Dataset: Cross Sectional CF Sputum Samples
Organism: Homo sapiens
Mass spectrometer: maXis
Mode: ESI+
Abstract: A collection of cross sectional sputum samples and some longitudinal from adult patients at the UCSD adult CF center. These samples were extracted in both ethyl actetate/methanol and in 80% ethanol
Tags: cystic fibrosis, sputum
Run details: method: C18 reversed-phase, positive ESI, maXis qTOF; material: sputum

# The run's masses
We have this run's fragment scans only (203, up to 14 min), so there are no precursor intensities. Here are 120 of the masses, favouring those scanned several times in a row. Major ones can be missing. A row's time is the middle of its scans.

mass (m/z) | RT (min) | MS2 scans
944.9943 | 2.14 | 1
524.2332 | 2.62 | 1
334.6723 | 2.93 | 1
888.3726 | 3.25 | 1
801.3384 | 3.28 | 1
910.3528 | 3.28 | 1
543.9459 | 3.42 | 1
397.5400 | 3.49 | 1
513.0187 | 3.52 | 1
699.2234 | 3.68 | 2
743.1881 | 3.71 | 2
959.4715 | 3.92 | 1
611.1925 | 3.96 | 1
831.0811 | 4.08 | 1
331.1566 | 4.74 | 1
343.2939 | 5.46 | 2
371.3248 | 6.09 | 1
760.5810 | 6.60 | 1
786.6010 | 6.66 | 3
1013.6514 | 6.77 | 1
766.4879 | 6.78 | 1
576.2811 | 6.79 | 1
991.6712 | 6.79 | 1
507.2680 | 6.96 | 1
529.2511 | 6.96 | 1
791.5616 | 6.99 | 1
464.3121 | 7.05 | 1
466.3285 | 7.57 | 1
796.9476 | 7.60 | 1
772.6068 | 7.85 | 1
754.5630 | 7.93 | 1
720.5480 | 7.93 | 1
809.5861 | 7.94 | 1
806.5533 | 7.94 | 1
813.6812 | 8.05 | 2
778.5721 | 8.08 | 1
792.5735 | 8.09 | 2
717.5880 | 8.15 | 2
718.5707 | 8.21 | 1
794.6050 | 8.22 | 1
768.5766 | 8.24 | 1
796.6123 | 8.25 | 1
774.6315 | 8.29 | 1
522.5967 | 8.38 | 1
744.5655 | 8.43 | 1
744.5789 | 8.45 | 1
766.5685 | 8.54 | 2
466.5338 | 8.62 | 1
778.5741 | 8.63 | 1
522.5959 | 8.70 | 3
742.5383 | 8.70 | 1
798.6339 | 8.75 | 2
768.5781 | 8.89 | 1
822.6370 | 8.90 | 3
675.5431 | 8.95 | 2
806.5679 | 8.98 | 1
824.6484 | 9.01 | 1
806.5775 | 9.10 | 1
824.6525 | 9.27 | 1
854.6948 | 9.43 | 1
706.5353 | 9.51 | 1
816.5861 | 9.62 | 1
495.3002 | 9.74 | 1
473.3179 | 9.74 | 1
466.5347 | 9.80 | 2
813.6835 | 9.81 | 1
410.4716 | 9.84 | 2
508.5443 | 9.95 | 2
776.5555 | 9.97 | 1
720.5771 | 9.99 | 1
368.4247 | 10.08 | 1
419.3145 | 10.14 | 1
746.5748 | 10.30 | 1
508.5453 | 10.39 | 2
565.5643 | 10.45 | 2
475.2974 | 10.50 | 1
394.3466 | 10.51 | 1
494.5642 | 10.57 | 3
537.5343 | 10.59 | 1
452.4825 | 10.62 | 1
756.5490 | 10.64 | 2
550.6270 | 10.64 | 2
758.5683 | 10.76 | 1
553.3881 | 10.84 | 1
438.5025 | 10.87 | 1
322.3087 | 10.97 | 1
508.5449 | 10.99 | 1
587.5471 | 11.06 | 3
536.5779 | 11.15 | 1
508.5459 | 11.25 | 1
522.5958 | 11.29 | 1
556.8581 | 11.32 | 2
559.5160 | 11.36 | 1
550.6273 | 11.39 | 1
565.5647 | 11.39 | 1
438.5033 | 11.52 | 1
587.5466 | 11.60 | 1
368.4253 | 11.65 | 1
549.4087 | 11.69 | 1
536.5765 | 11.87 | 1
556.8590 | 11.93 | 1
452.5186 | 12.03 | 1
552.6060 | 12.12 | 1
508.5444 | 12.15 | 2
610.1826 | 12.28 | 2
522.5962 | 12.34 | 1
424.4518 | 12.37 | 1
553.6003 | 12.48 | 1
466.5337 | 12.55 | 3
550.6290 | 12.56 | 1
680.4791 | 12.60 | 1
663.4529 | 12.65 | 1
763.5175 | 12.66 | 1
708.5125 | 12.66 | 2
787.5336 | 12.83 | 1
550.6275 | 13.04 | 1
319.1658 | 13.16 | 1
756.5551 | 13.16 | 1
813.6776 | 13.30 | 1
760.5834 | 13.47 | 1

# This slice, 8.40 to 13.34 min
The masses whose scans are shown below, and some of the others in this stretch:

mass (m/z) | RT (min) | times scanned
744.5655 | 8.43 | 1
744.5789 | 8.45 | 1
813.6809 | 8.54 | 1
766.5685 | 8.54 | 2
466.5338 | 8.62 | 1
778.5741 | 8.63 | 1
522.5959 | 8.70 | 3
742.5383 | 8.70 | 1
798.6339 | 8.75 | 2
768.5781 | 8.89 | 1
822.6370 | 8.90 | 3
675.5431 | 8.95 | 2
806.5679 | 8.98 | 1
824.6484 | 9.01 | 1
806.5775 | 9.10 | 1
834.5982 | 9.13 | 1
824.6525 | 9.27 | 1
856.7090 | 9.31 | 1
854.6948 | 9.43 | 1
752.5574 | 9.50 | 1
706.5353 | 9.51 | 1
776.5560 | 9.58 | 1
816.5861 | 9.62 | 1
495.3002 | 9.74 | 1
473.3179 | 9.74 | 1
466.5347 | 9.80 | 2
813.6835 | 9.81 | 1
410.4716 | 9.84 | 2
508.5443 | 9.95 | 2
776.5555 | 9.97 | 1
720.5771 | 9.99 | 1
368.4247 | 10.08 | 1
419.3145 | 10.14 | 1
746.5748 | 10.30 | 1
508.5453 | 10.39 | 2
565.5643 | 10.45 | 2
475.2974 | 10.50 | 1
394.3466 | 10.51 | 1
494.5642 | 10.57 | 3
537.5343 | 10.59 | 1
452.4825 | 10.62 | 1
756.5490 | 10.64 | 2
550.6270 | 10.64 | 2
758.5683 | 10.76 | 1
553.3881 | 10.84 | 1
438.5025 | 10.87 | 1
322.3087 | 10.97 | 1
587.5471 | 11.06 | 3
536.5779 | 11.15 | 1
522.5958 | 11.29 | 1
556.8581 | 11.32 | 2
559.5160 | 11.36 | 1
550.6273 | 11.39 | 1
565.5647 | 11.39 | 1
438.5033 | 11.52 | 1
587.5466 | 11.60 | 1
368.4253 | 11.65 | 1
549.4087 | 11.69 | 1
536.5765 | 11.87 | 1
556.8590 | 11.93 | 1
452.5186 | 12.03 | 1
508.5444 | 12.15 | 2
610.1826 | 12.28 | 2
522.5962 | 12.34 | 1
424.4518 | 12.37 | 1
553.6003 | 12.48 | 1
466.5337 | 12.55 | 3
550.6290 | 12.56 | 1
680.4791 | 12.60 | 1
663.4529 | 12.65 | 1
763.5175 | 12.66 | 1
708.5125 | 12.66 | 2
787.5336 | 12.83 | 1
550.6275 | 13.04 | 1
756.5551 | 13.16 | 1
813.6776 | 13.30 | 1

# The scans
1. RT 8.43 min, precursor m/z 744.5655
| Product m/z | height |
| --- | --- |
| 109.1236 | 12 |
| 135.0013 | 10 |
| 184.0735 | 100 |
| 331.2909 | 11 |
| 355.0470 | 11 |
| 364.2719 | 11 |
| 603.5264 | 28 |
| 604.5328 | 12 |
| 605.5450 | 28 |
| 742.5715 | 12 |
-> Likely the lipid SM 35:4;O3 (C40H75N2O7P, [M+NH4]+).

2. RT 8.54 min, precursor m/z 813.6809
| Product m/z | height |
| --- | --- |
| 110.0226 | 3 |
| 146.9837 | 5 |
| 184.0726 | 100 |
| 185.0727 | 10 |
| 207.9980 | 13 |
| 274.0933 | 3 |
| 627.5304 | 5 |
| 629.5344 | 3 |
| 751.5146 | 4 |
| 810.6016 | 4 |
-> Likely the lipid SM 42:2;O2 (C47H93N2O6P, [M+H]+).

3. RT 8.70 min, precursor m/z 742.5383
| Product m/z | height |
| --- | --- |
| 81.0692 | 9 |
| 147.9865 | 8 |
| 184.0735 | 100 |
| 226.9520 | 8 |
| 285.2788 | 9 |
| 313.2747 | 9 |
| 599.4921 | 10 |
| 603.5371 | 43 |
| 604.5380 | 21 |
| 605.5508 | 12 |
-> Assigned ions: 605.5508 C39H73O4+, 603.5371 C39H71O4+. C41H77NO8P+; most likely C41H76NO8P as [M+H]+. No structure assigned. Class: Glycerophospholipids.

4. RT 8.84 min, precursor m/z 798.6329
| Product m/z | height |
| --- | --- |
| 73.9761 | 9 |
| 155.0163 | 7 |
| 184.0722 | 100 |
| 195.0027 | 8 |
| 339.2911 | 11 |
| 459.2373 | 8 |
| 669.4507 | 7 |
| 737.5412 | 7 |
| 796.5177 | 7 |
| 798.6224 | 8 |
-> Level 3: PC O-38:3 | C46H88NO7P | [M+H]+.

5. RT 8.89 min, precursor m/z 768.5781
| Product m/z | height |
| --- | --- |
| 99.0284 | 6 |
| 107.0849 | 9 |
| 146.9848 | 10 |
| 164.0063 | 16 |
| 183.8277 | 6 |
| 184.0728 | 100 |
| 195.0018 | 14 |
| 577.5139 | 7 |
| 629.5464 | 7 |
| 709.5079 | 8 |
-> Fragments with one fitting formula: 107.0849 C8H11+. Formula: undetermined. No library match.

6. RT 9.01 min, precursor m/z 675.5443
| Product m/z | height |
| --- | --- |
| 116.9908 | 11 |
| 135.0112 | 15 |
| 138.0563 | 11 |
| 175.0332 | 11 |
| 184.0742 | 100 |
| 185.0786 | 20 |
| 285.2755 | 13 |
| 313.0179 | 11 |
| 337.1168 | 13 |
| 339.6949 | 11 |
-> Level 3: SM 32:1;O2 | C37H75N2O6P | [M+H]+.

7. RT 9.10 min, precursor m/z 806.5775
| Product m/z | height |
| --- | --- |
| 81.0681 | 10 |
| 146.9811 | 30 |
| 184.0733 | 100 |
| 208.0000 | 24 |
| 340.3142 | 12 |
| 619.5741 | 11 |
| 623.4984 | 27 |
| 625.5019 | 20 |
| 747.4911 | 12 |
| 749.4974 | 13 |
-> Formula: undetermined. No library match.

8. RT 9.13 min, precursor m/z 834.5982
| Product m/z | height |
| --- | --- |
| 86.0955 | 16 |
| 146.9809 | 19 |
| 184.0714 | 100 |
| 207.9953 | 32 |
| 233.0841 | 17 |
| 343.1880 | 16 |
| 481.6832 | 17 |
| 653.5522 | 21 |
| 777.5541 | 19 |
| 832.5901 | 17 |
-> Best ion formula, uncertain: C48H85NO8P+.

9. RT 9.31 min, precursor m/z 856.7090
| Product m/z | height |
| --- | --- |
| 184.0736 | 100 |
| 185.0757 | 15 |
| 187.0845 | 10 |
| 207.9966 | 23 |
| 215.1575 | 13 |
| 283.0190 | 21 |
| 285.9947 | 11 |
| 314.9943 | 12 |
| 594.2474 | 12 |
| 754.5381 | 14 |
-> Best ion formula, uncertain: C50H99NO7P+. A better scan would help confirm this.

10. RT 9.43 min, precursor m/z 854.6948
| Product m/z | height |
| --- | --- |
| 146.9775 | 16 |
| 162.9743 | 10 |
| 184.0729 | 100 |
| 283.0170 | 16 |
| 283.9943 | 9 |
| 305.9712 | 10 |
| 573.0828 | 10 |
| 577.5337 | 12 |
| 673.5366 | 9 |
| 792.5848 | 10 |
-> Best ion formula, uncertain: C50H97NO7P+. A better scan would help confirm this.

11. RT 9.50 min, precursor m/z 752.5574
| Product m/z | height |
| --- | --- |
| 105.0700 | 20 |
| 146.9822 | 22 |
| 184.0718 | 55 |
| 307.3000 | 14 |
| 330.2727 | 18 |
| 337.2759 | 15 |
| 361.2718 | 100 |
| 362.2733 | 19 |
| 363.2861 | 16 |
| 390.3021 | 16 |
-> Composition C43H79NO7P+; not identified further. Class: Glycerophospholipids.

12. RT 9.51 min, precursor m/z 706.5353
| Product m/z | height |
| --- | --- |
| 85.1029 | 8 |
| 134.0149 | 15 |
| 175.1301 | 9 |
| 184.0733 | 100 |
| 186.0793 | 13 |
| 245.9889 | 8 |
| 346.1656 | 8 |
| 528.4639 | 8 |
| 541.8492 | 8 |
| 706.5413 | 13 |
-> Level 3: PC 30:0 | C38H76NO8P | [M+H]+. Sum composition; the individual chains are not resolved.

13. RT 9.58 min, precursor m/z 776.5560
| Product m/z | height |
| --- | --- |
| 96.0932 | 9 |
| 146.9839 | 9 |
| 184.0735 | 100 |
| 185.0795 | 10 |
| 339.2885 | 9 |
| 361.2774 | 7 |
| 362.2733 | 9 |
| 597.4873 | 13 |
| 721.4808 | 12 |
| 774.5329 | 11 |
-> Best ion formula, uncertain: C45H79NO7P+.

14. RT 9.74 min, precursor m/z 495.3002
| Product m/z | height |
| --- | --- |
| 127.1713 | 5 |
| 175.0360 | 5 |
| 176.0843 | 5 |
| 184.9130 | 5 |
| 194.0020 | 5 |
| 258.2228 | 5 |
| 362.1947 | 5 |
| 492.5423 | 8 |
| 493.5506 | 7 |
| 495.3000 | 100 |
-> Composition C29H45NaO3P+; not identified further. This ion alone may not settle the call.

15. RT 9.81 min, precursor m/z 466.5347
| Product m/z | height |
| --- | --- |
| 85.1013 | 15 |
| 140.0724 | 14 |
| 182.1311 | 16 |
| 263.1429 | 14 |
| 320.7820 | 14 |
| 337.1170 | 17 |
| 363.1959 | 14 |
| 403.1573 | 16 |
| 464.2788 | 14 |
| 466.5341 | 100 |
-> Best ion formula, uncertain: C32H68N+. Much of the strong signal is not assigned to this ion.

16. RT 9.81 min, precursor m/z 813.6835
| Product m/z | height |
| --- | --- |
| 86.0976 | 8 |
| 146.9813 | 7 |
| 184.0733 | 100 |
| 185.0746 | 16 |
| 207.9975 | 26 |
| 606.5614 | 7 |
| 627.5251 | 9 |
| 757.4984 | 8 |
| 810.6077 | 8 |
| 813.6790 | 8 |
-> C47H94N2O6P+; most likely C47H93N2O6P as [M+H]+. No structure assigned.

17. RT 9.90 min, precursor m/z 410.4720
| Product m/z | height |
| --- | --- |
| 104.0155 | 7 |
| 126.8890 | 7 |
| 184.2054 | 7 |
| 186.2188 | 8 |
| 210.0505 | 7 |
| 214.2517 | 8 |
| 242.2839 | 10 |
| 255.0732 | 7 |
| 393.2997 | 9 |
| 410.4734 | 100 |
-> Best ion formula, uncertain: C28H60N+.

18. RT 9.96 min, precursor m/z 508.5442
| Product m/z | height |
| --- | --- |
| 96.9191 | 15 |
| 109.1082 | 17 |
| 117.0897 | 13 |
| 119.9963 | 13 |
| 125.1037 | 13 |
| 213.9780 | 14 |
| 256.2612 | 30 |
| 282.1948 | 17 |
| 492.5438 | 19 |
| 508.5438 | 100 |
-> Best ion formula, uncertain: C34H70NO+. Much of the strong signal is not assigned to this ion.

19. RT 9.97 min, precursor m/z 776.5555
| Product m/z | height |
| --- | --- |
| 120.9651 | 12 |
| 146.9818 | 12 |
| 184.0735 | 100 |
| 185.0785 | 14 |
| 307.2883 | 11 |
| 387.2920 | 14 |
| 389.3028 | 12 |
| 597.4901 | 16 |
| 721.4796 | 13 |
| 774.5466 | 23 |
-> Best ion formula, uncertain: C45H79NO7P+.

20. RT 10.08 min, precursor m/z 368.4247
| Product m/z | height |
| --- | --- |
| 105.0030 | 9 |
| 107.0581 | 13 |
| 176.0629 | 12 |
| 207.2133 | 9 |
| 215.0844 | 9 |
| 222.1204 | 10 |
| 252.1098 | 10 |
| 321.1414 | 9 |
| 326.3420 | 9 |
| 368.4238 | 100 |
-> Best ion formula, uncertain: C25H54N+.

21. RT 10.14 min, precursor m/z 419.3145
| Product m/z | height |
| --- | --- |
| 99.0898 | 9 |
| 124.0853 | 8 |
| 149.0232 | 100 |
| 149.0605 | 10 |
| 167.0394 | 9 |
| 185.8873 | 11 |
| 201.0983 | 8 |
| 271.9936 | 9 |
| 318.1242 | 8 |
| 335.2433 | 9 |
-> Peaks explained: 149.0605 C9H9O2+, 149.0232 C8H5O3+. C26H43O4+; most likely C26H42O4 as [M+H]+. No structure assigned. Class: Benzene and substituted derivatives.
Structure candidates for C26H42O4 [M+H]+, most likely first:
- Octyl decyl phthalate, CCCCCCCCCCOC(=O)c1ccccc1C(=O)OCCCCCCCC 4%
- 2-O-(3-methylbutyl) 1-O-tridecyl benzene-1,2-dicarboxylate, CCCCCCCCCCCCCOC(=O)c1ccccc1C(=O)OCCC(C)C 4%
- 1-O-dodecyl 2-O-(4-methylpentyl) benzene-1,2-dicarboxylate, CCCCCCCCCCCCOC(=O)c1ccccc1C(=O)OCCCC(C)C 3%
- not listed 89%

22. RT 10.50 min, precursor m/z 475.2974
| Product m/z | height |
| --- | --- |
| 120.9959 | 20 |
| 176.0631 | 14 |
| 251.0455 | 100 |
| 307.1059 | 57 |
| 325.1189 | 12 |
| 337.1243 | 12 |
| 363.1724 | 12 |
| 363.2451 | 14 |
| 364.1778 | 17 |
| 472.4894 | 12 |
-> Best ion formula, uncertain: C28H44O4P+. Much of the strong signal is not assigned to this ion.

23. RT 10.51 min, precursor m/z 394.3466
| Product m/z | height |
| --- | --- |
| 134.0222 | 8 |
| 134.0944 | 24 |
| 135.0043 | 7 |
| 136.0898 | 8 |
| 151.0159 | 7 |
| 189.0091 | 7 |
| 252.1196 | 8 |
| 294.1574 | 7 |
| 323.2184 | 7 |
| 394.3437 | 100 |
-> Best ion formula, uncertain: C28H44N+. The call may need more than this one scan.

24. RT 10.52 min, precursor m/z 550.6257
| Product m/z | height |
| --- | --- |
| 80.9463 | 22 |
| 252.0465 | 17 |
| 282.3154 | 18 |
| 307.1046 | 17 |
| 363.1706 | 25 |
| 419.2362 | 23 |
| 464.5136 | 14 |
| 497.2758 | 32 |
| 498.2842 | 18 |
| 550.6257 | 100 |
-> Best ion formula, uncertain: C38H80N+. A better scan would help confirm this. Much of the strong signal is not assigned to this ion.

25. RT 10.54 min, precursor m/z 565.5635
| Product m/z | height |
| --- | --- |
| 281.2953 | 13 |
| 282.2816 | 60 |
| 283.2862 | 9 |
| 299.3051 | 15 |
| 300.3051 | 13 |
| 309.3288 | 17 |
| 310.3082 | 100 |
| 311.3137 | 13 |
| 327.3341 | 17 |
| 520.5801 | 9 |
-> Tentatively N-[2-(hexadecanoylamino)ethyl]octadecanamide, CCCCCCCCCCCCCCCCCC(=O)NCCNC(=O)CCCCCCCCCCCCCCC or a related isomer (C36H72N2O2, [M+H]+). A better scan would help confirm this.

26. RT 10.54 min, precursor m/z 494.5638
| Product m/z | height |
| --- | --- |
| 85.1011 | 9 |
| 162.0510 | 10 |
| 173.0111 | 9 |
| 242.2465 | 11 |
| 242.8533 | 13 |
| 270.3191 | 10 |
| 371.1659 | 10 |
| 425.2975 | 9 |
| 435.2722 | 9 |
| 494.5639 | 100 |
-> Best ion formula, uncertain: C34H72N+. A better scan would help confirm this.

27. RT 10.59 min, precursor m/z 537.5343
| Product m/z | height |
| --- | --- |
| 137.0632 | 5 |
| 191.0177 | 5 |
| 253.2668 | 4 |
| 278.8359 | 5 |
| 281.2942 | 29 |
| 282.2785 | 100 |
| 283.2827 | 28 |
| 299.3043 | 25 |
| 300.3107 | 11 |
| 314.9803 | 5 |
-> C34H69N2O2+; most likely C34H68N2O2 as [M+H]+. No structure assigned. A better scan would help confirm this.
Structure candidates for C34H68N2O2 [M+H]+, most likely first:
- N-[2-(hexadecanoylamino)ethyl]hexadecanamide, CCCCCCCCCCCCCCCC(=O)NCCNC(=O)CCCCCCCCCCCCCCC 22%
- 2-hexyl-N-[2-(2-hexyldecanoylamino)ethyl]decanamide, CCCCCCCCC(CCCCCC)C(=O)NCCNC(=O)C(CCCCCC)CCCCCCCC 3%
- not listed 75%

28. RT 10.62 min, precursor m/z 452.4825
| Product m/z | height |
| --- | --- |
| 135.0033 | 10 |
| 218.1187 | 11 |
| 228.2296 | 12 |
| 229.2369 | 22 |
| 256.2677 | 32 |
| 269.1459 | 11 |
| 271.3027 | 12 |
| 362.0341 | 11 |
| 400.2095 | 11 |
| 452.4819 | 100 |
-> Best ion formula, uncertain: C30H62NO+. A better scan would help confirm this. Much of the strong signal is not assigned to this ion.

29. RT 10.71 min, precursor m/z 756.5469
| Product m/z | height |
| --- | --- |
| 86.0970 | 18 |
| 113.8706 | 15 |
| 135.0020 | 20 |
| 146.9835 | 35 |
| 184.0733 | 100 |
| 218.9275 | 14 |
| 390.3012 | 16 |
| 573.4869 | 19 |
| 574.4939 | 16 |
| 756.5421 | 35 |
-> Best ion formula, uncertain: C42H79NO8P+. A better scan would help confirm this.

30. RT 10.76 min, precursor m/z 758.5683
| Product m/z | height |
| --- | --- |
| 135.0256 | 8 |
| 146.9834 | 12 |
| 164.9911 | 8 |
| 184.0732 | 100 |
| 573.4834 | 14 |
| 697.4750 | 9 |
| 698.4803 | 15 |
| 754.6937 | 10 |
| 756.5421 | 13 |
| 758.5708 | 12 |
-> C42H81NO8P+; most likely C42H80NO8P as [M+H]+. No structure assigned.

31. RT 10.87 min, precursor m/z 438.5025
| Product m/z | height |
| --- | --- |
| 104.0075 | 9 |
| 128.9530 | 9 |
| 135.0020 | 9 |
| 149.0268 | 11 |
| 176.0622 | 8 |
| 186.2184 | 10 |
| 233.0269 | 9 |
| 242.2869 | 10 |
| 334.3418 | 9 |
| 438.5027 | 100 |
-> Best ion formula, uncertain: C30H64N+.

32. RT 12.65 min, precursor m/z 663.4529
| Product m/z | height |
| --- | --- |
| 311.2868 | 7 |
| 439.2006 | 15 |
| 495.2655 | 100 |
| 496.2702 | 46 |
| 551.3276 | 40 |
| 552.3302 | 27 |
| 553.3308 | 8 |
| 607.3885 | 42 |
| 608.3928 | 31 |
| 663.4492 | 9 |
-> Level 3: C42H63O4P | [M+H]+ | Tris(2,4-di-tert-butylphenyl)phosphate or isomer | O(c1ccc(C(C)(C)C)cc1C(C)(C)C)P(=O)(Oc1ccc(C(C)(C)C)cc1C(C)(C)C)Oc1ccc(C(C)(C)C)cc1C(C)(C)C. Belongs to Organic acids and derivatives / Organic phosphoric acids and derivatives.

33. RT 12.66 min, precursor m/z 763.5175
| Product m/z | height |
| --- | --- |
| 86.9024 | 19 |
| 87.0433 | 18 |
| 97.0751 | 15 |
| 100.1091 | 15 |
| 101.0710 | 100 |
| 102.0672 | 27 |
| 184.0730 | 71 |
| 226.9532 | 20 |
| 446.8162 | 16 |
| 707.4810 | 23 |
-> Fragments with one fitting formula: 101.0710 C4H9N2O+, 87.0433 C4H7O2+. Formula: undetermined. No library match.

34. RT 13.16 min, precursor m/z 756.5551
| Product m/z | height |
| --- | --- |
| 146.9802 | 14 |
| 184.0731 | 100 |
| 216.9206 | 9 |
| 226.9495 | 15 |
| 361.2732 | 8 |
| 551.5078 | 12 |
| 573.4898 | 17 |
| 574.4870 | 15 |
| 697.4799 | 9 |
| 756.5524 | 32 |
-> C42H79NO8P+; most likely C42H78NO8P as [M+H]+. No structure assigned. Class: Glycerophospholipids.

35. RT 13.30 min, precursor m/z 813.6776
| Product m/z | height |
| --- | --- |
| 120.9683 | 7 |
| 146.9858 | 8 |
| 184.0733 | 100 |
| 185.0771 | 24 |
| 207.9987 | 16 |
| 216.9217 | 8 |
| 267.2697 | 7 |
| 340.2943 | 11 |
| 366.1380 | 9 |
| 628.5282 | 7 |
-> Composition C47H94N2O6P+; not identified further. A better scan would help confirm this.

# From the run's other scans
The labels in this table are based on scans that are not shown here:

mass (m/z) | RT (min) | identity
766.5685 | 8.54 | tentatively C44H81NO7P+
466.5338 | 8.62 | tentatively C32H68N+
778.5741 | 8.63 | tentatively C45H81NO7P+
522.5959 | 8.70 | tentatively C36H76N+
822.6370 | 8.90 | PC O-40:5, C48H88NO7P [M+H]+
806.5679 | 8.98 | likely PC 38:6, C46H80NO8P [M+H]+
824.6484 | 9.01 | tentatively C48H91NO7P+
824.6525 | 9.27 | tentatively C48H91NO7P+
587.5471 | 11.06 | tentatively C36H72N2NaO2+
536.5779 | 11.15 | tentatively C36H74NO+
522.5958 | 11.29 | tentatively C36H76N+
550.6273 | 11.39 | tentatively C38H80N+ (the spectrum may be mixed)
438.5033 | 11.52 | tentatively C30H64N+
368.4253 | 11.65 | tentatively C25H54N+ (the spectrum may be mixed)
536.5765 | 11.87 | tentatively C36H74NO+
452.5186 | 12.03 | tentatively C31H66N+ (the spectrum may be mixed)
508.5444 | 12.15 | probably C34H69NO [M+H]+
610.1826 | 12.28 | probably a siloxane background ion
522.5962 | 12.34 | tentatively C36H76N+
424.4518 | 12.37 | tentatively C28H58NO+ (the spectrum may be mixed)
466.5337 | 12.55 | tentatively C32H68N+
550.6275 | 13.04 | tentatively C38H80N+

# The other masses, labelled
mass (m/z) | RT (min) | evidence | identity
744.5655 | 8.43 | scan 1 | likely SM 35:4;O3, C40H75N2O7P [M+NH4]+
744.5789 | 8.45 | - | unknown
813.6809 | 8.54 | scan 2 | likely SM 42:2;O2, C47H93N2O6P [M+H]+
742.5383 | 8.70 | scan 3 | probably C41H76NO8P [M+H]+
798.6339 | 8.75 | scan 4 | PC O-38:3, C46H88NO7P [M+H]+
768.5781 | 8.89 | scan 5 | unknown
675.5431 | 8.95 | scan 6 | SM 32:1;O2, C37H75N2O6P [M+H]+
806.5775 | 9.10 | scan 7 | unknown
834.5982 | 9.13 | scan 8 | tentatively C48H85NO8P+
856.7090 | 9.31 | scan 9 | tentatively C50H99NO7P+
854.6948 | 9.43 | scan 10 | tentatively C50H97NO7P+
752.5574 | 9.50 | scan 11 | C43H79NO7P+
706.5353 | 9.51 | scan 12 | PC 30:0, C38H76NO8P [M+H]+
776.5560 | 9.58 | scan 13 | tentatively C45H79NO7P+
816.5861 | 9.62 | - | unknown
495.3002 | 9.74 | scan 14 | probably C29H45NaO3P+
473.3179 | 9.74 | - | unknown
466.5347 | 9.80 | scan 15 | tentatively C32H68N+ (the spectrum may be mixed)
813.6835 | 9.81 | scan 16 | probably C47H93N2O6P [M+H]+
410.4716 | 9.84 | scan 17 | tentatively C28H60N+
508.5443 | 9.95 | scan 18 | tentatively C34H70NO+ (the spectrum may be mixed)
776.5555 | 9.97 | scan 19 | tentatively C45H79NO7P+
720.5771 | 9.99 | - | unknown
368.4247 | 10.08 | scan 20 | tentatively C25H54N+
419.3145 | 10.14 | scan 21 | probably C26H42O4 [M+H]+
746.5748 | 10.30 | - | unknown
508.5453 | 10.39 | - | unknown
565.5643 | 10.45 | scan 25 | tentatively N-[2-(hexadecanoylamino)ethyl]octadecanamide or an isomer, C36H72N2O2 [M+H]+, usually a lab contaminant
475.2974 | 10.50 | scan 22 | tentatively C28H44O4P+ (the spectrum may be mixed)
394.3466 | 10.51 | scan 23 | tentatively C28H44N+
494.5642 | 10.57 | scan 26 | tentatively C34H72N+
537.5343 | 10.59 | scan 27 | probably C34H68N2O2 [M+H]+
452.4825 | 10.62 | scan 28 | tentatively C30H62NO+ (the spectrum may be mixed)
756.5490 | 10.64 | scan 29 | tentatively C42H79NO8P+
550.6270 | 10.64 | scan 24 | tentatively C38H80N+ (the spectrum may be mixed)
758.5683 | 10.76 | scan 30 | probably C42H80NO8P [M+H]+
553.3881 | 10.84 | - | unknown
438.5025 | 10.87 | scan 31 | tentatively C30H64N+
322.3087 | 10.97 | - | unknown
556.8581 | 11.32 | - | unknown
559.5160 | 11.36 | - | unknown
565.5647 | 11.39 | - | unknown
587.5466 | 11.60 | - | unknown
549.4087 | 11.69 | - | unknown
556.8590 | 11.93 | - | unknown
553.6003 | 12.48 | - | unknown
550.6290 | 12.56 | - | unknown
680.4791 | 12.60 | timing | probably [M+NH4]+ of the molecule that gives 663.4529 (tentatively Tris(2,4-di-tert-butylphenyl)phosphate or an isomer), usually a lab contaminant
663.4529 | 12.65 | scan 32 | tentatively Tris(2,4-di-tert-butylphenyl)phosphate or an isomer, C42H63O4P [M+H]+, usually a lab contaminant
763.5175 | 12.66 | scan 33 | unknown
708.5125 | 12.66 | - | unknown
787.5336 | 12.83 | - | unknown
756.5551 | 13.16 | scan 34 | probably C42H78NO8P [M+H]+
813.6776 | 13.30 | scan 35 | probably C47H94N2O6P+

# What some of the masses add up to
- At 12.65 min, 2 masses probably come from one molecule, tentatively Tris(2,4-di-tert-butylphenyl)phosphate or an isomer (C42H63O4P), usually a lab contaminant: 663.4529 [M+H]+ and 680.4791 [M+NH4]+.